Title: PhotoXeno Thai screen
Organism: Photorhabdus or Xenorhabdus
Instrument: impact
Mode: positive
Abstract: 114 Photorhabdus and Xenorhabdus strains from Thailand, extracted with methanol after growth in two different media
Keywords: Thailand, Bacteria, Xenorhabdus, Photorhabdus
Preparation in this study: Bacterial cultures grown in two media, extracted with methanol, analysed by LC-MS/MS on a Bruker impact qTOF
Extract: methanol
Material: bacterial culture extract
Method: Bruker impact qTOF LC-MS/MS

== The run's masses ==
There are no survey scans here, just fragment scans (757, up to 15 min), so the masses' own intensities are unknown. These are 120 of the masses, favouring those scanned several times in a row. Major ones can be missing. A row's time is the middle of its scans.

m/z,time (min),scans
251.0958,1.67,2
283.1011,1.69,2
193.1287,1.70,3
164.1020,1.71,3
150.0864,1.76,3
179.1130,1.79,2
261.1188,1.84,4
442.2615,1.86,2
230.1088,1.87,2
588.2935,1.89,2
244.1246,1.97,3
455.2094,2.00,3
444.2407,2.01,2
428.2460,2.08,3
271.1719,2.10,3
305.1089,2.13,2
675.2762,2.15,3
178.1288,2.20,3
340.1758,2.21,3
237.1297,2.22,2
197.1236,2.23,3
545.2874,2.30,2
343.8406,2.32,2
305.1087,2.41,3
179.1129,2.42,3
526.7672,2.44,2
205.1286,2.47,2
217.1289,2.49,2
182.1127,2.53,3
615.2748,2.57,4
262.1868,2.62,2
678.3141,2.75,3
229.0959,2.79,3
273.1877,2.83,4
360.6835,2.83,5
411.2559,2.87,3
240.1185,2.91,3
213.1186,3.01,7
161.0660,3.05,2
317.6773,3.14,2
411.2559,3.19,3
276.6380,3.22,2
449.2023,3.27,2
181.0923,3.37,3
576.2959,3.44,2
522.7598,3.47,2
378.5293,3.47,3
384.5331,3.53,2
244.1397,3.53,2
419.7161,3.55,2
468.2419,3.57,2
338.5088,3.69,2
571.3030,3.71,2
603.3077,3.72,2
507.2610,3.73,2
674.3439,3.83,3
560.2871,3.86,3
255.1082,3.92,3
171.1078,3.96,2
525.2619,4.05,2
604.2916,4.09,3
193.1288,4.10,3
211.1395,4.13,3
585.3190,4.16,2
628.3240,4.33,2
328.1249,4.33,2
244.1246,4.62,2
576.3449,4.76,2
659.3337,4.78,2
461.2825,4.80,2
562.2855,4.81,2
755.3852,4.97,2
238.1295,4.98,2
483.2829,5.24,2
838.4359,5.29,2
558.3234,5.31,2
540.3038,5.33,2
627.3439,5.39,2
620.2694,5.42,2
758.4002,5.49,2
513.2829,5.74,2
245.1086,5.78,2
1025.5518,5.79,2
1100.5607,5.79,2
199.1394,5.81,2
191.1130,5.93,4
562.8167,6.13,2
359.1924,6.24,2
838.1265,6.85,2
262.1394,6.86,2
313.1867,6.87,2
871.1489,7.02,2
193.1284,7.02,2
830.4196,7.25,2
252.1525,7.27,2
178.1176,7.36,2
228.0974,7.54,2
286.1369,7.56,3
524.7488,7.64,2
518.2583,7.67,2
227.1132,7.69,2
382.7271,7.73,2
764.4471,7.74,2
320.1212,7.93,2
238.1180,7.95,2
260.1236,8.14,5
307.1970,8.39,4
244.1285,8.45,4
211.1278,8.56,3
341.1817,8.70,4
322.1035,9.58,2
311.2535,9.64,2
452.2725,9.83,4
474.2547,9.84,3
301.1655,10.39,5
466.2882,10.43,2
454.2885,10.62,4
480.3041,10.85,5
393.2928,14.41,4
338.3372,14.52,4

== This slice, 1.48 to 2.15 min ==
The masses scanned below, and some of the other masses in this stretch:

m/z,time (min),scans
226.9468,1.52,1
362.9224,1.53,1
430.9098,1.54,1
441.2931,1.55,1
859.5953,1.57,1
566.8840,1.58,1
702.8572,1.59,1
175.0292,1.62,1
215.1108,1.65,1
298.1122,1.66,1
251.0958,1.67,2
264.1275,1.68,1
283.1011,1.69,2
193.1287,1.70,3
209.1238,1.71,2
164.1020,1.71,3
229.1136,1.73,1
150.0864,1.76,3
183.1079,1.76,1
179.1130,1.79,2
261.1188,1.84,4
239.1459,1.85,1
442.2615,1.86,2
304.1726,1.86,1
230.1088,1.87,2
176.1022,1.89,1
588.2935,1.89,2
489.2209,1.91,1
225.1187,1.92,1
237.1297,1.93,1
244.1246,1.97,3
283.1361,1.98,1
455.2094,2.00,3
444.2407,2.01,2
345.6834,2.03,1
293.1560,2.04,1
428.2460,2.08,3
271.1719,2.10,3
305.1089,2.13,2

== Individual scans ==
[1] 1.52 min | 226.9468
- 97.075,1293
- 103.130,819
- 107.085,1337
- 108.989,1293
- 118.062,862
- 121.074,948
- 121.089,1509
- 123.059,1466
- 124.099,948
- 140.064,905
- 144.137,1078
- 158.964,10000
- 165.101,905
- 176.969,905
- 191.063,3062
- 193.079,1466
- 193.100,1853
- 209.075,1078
Unassigned.

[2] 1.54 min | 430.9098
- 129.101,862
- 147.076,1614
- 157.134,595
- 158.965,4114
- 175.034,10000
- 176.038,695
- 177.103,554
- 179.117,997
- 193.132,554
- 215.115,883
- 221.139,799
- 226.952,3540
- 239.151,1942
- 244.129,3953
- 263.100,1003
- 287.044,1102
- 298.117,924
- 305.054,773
Reads as salt cluster ion. A better scan would help confirm this. Estimated probability 0.62.

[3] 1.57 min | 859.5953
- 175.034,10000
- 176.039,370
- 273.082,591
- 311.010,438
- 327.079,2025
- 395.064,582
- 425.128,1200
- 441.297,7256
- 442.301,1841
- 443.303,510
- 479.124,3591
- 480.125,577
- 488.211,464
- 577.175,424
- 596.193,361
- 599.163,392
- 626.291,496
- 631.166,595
Ion formula C52H84NaO8+; adduct and structure open. A better scan would help confirm this. Estimated probability 0.93.
Peak formulas, by exact mass: 175.034 C8H8NaO3+
Structure candidates for C26H42O4 [2M+Na]+, most likely first: Diisononyl phthalate, CC(C)CCCCCCOC(=O)c1ccccc1C(=O)OCCCCCCC(C)C (29%); Dinonyl phthalate, CCCCCCCCCOC(=O)c1ccccc1C(=O)OCCCCCCCCC (5%); bis(2-ethylheptyl) benzene-1,2-dicarboxylate, CCCCCC(CC)COC(=O)c1ccccc1C(=O)OCC(CC)CCCCC (4%); bis(2,6-dimethylheptyl) benzene-1,2-dicarboxylate, CC(C)CCCC(C)COC(=O)c1ccccc1C(=O)OCC(C)CCCC(C)C (4%); Di(2,6-dimethyl-4-heptyl) phthalate, CC(C)CC(CC(C)C)OC(=O)c1ccccc1C(=O)OC(CC(C)C)CC(C)C (3%); none of these (55%)

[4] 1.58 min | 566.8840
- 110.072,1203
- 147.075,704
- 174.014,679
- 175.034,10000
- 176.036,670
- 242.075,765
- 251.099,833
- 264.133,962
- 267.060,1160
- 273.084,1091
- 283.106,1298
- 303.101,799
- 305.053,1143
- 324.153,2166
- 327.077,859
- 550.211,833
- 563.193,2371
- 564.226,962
Reads as salt cluster ion. A better scan would help confirm this. Estimated probability 0.80.

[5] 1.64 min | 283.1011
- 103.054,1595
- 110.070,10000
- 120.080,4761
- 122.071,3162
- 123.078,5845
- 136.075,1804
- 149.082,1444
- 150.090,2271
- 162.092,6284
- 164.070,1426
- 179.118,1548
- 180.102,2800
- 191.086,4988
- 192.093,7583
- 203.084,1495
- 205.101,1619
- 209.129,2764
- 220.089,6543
Tentatively cyclo(tyrosyl-prolyl), O=C1NC(Cc2ccc(O)cc2)C(=O)N2CCCC12 or a related isomer (C14H16N2O3, [M+Na]+). This ion alone may not settle the call. Estimated probability 0.57.
Peak formulas, by exact mass: 103.054 C8H7+; 136.075 C8H10NO+; 150.090 C9H12NO+; 162.092 C10H12NO+; 164.070 C9H10NO2+; 179.118 C10H15N2O+; 180.102 C10H14NO2+

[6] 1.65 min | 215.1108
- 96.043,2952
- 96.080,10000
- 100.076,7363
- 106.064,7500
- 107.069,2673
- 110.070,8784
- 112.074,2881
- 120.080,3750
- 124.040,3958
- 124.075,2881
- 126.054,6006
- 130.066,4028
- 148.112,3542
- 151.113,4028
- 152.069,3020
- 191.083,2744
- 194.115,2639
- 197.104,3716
Tentative formulas, best first: C8H15N4O3+, score 0.45. Fragments with one fitting formula: 151.113 C10H15O+.

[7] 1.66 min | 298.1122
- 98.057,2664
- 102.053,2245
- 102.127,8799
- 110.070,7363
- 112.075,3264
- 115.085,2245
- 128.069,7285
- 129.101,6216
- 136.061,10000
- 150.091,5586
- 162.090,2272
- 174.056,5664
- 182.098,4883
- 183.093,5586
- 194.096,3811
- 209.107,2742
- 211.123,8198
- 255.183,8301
Losses from the precursor: C6H10O5 to 136.061. Fragments with one fitting formula: 115.085 C5H11N2O+, 102.127 C6H16N+, 102.053 C4H8NO2+.

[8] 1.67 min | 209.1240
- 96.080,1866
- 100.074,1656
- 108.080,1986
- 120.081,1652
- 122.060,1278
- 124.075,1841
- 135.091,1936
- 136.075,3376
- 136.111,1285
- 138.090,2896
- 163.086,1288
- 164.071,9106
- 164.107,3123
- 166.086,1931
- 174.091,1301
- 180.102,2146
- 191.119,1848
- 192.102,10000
Ion formula probably C11H17N2O2+. Estimated probability 0.83.
Peak formulas, by exact mass: 96.080 C6H10N+; 100.074 C5H10NO+; 108.080 C7H10N+; 122.060 C7H8NO+; 124.075 C7H10NO+; 135.091 C8H11N2+; 136.075 C8H10NO+; 136.111 C9H14N+; 138.090 C8H12NO+; 163.086 C9H11N2O+; 164.071 C9H10NO2+; 164.107 C10H14NO+; 166.086 C9H12NO2+; 174.091 C11H12NO+; 180.102 C10H14NO2+; 191.119 C11H15N2O+; 192.102 C11H14NO2+

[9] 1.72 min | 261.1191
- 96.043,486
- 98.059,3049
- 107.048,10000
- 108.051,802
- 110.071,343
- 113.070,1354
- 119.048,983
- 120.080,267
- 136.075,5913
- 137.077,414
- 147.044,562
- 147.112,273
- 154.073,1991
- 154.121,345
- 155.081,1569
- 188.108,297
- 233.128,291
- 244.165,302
Likely cyclo(tyrosyl-prolyl), O=C1NC(Cc2ccc(O)cc2)C(=O)N2CCCC12 or a close isomer (C14H16N2O3, [M+H]+). Estimated probability 0.86. Likely class: Carboxylic acids and derivatives.
Peak formulas, by exact mass: 96.043 C5H6NO+; 98.059 C5H8NO+; 107.048 C7H7O+; 113.070 C5H9N2O+; 119.048 C8H7O+; 136.075 C8H10NO+; 147.044 C9H7O2+; 155.081 C7H11N2O2+

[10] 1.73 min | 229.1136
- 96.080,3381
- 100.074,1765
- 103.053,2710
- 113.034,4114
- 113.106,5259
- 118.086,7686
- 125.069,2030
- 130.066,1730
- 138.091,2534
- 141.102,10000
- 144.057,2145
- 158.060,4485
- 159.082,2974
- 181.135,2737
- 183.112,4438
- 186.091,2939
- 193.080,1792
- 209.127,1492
Fragments with one fitting formula: 118.086 C5H12NO2+, 113.106 C6H13N2+.

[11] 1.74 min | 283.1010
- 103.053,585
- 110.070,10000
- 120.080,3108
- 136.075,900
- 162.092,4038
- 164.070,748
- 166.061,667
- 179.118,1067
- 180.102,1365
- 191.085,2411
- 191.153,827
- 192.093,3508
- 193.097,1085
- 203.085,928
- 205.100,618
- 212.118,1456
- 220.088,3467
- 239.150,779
Likely cyclo(tyrosyl-prolyl), O=C1NC(Cc2ccc(O)cc2)C(=O)N2CCCC12 or a close isomer (C14H16N2O3, [M+Na]+). Estimated probability 0.79. Likely class: Carboxylic acids and derivatives. This ion alone may not settle the call.
Peak formulas, by exact mass: 103.053 C8H7+; 136.075 C8H10NO+; 162.092 C10H12NO+; 164.070 C9H10NO2+; 166.061 C10H9NNa+; 179.118 C10H15N2O+; 180.102 C10H14NO2+

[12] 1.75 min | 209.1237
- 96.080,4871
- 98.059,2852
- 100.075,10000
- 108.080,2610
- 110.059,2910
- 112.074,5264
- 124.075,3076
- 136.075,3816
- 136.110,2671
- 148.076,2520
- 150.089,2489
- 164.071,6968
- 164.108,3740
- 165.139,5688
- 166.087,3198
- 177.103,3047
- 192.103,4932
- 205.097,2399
Unknown.

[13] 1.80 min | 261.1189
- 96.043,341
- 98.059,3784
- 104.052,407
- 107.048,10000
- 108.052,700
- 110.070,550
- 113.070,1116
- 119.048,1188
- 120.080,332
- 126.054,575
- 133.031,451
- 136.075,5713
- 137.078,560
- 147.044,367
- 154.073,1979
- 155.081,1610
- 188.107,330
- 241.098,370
Likely cyclo(tyrosyl-prolyl), O=C1NC(Cc2ccc(O)cc2)C(=O)N2CCCC12 or a close isomer (C14H16N2O3, [M+H]+). Estimated probability 0.86. Likely class: Carboxylic acids and derivatives.
Peak formulas, by exact mass: 98.059 C5H8NO+; 107.048 C7H7O+; 113.070 C5H9N2O+; 119.048 C8H7O+; 126.054 C6H8NO2+; 136.075 C8H10NO+; 155.081 C7H11N2O2+

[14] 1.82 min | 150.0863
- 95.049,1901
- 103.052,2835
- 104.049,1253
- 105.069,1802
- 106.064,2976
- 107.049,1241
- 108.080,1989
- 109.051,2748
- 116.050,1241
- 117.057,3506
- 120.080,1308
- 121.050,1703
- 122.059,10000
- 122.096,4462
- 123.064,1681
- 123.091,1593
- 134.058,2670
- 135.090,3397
Unknown.

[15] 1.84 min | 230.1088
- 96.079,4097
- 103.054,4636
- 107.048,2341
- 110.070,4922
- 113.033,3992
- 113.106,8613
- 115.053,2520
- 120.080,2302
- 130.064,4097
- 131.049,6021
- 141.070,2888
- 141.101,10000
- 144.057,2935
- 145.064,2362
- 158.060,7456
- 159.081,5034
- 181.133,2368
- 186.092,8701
Ion formula probably C4H16N5O6+. Possibly formed in the source. Some main peaks are unassigned, so the spectrum may be mixed.

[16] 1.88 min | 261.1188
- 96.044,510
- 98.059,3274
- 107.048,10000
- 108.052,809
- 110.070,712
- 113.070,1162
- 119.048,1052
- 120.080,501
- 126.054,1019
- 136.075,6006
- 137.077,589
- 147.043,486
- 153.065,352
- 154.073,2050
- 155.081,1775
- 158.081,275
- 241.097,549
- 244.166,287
Likely cyclo(tyrosyl-prolyl), O=C1NC(Cc2ccc(O)cc2)C(=O)N2CCCC12 or a close isomer (C14H16N2O3, [M+H]+). Estimated probability 0.86. Likely class: Carboxylic acids and derivatives.
Peak formulas, by exact mass: 96.044 C5H6NO+; 98.059 C5H8NO+; 107.048 C7H7O+; 113.070 C5H9N2O+; 119.048 C8H7O+; 126.054 C6H8NO2+; 136.075 C8H10NO+; 147.043 C9H7O2+; 155.081 C7H11N2O2+

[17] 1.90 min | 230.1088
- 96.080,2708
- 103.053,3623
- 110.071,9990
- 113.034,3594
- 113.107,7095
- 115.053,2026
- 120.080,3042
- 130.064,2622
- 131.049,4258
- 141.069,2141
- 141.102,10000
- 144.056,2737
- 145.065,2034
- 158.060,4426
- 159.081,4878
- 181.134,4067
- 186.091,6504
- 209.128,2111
Ion formula probably C4H16N5O6+. Possibly formed in the source. Some main peaks are unassigned, so the spectrum may be mixed.

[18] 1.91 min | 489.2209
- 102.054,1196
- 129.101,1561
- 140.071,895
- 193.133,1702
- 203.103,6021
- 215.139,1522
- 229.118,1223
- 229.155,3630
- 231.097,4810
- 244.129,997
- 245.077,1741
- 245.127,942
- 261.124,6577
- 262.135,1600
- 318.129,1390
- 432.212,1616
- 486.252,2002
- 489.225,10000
Fragments with one fitting formula: 102.054 C4H8NO2+.

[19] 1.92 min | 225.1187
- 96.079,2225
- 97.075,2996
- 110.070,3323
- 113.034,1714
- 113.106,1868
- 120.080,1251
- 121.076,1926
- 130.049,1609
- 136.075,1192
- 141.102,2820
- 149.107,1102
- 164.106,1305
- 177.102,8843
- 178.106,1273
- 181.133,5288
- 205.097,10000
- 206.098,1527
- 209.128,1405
Fragments with one fitting formula: 113.106 C6H13N2+.

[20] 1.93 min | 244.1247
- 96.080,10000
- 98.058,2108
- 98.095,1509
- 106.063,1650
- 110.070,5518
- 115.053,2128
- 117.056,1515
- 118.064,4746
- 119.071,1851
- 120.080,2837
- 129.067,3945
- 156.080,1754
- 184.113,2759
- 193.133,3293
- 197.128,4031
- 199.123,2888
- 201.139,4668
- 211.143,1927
Not annotated.

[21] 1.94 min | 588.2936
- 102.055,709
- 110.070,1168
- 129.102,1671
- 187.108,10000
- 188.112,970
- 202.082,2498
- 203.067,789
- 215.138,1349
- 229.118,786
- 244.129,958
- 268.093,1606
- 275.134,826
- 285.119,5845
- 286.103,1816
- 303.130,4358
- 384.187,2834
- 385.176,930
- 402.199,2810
Ion formula probably C24H42N7O10+. Estimated probability 0.78.
Peak formulas, by exact mass: 102.055 C4H8NO2+; 110.070 C5H8N3+; 129.102 C6H13N2O+; 187.108 C8H15N2O3+; 215.138 C10H19N2O3+; 275.134 C10H19N4O5+

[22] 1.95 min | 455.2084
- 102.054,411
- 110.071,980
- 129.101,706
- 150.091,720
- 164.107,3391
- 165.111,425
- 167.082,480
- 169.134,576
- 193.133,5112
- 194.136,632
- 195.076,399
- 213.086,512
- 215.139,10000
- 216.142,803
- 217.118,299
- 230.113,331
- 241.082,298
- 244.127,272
Ion formula C20H31N4O8+; adduct and structure open. A better scan would help confirm this. Estimated probability 0.95.
Peak formulas, by exact mass: 102.054 C4H8NO2+; 110.071 C5H8N3+; 129.101 C6H13N2O+; 150.091 C9H12NO+; 164.107 C10H14NO+; 167.082 C8H11N2O2+; 169.134 C9H17N2O+; 193.133 C11H17N2O+; 213.086 C9H13N2O4+; 215.139 C10H19N2O3+

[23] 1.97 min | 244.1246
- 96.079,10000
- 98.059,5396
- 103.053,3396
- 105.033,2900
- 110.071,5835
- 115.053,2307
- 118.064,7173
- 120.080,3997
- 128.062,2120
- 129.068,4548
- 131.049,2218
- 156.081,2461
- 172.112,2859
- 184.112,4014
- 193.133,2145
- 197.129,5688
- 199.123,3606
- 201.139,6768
Unknown.

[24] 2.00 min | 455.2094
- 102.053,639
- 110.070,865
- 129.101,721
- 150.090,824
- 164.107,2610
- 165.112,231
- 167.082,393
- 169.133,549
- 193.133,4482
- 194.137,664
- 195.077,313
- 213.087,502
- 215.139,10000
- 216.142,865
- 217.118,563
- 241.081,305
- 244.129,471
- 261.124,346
Ion C20H31N4O8+, likely [M+H]+ of C20H30N4O8; structure open. A better scan would help confirm this. Estimated probability 0.81.
Peak formulas, by exact mass: 102.053 C4H8NO2+; 110.070 C5H8N3+; 129.101 C6H13N2O+; 150.090 C9H12NO+; 164.107 C10H14NO+; 169.133 C9H17N2O+; 193.133 C11H17N2O+; 213.087 C9H13N2O4+; 215.139 C10H19N2O3+; 217.118 C9H17N2O4+; 244.129 C10H18N3O4+
Structure candidates for C20H30N4O8 [M+H]+, most likely first: CC(C)C(NC(=O)C1CCCN1C(=O)C(CCC(=O)O)NC(=O)C1CCC(=O)N1)C(=O)O (in silico) (13%); none of these (87%)

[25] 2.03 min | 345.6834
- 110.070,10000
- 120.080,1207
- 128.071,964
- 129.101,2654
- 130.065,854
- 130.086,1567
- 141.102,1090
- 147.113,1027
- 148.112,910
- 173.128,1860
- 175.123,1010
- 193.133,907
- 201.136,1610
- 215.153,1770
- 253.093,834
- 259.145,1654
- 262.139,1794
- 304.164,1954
No annotation.

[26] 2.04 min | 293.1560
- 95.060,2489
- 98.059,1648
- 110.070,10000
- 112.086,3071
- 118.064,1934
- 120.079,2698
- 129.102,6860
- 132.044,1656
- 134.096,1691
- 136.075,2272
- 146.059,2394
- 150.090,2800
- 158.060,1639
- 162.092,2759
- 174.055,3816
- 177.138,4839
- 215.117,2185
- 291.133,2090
Unassigned.

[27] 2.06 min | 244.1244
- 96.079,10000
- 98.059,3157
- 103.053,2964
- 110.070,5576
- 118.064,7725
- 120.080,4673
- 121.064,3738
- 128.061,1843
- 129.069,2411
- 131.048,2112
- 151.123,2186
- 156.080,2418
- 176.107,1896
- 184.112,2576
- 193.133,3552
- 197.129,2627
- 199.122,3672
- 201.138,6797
Fragments with one fitting formula: 151.123 C9H15N2+.

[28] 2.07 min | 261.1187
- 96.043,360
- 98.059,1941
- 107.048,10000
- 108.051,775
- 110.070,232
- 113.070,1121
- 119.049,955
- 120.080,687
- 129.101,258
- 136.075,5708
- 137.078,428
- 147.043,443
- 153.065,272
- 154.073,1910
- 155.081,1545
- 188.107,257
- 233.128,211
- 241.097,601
Likely cyclo(tyrosyl-prolyl), O=C1NC(Cc2ccc(O)cc2)C(=O)N2CCCC12 or a close isomer (C14H16N2O3, [M+H]+). Estimated probability 0.87. Likely class: Carboxylic acids and derivatives.
Peak formulas, by exact mass: 98.059 C5H8NO+; 107.048 C7H7O+; 113.070 C5H9N2O+; 119.049 C8H7O+; 136.075 C8H10NO+; 147.043 C9H7O2+; 155.081 C7H11N2O2+

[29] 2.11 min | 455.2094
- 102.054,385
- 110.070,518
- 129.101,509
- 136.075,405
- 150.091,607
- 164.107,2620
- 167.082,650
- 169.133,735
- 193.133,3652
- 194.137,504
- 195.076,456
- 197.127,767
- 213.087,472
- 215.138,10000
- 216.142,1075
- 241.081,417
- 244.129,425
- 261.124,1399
Ion C20H31N4O8+, likely [M+H]+ of C20H30N4O8; structure open. A better scan would help confirm this. Estimated probability 0.82.
Peak formulas, by exact mass: 110.070 C5H8N3+; 129.101 C6H13N2O+; 136.075 C8H10NO+; 150.091 C9H12NO+; 164.107 C10H14NO+; 167.082 C8H11N2O2+; 169.133 C9H17N2O+; 193.133 C11H17N2O+; 195.076 C9H11N2O3+; 197.127 C10H17N2O2+; 213.087 C9H13N2O4+; 215.138 C10H19N2O3+; 241.081 C10H13N2O5+; 244.129 C10H18N3O4+
Structure candidates for C20H30N4O8 [M+H]+, most likely first: CC(C)C(NC(=O)C1CCCN1C(=O)C(CCC(=O)O)NC(=O)C1CCC(=O)N1)C(=O)O (in silico) (11%); none of these (89%)

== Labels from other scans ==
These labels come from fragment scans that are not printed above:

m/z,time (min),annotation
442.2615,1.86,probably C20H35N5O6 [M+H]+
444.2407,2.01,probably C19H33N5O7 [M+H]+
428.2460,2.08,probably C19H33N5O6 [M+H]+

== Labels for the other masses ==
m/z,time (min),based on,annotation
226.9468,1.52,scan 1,unlabelled
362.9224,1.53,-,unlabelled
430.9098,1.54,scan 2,probably a salt cluster ion
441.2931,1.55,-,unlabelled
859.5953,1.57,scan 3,probably C52H84NaO8+
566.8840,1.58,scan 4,probably a salt cluster ion
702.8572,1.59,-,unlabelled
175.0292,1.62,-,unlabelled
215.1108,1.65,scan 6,unlabelled
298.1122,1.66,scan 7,unlabelled
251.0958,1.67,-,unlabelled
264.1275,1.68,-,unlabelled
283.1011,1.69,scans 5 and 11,"likely cyclo(tyrosyl-prolyl) or an isomer, C14H16N2O3 [M+Na]+"
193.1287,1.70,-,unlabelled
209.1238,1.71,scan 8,tentatively C11H17N2O2+
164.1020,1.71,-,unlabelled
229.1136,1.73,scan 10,unlabelled
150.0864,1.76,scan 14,unlabelled
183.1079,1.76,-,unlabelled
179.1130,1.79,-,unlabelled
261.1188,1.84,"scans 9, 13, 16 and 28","likely cyclo(tyrosyl-prolyl) or an isomer, C14H16N2O3 [M+H]+"
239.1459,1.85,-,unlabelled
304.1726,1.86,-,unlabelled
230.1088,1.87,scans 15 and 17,tentatively C4H16N5O6+ (the spectrum may be mixed)
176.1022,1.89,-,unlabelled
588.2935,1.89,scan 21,tentatively C24H42N7O10+
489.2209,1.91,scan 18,unlabelled
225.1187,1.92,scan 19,unlabelled
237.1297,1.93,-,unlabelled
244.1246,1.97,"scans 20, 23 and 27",unlabelled
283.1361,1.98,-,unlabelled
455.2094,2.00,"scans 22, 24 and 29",probably C20H30N4O8 [M+H]+
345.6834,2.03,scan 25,unlabelled
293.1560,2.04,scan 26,unlabelled
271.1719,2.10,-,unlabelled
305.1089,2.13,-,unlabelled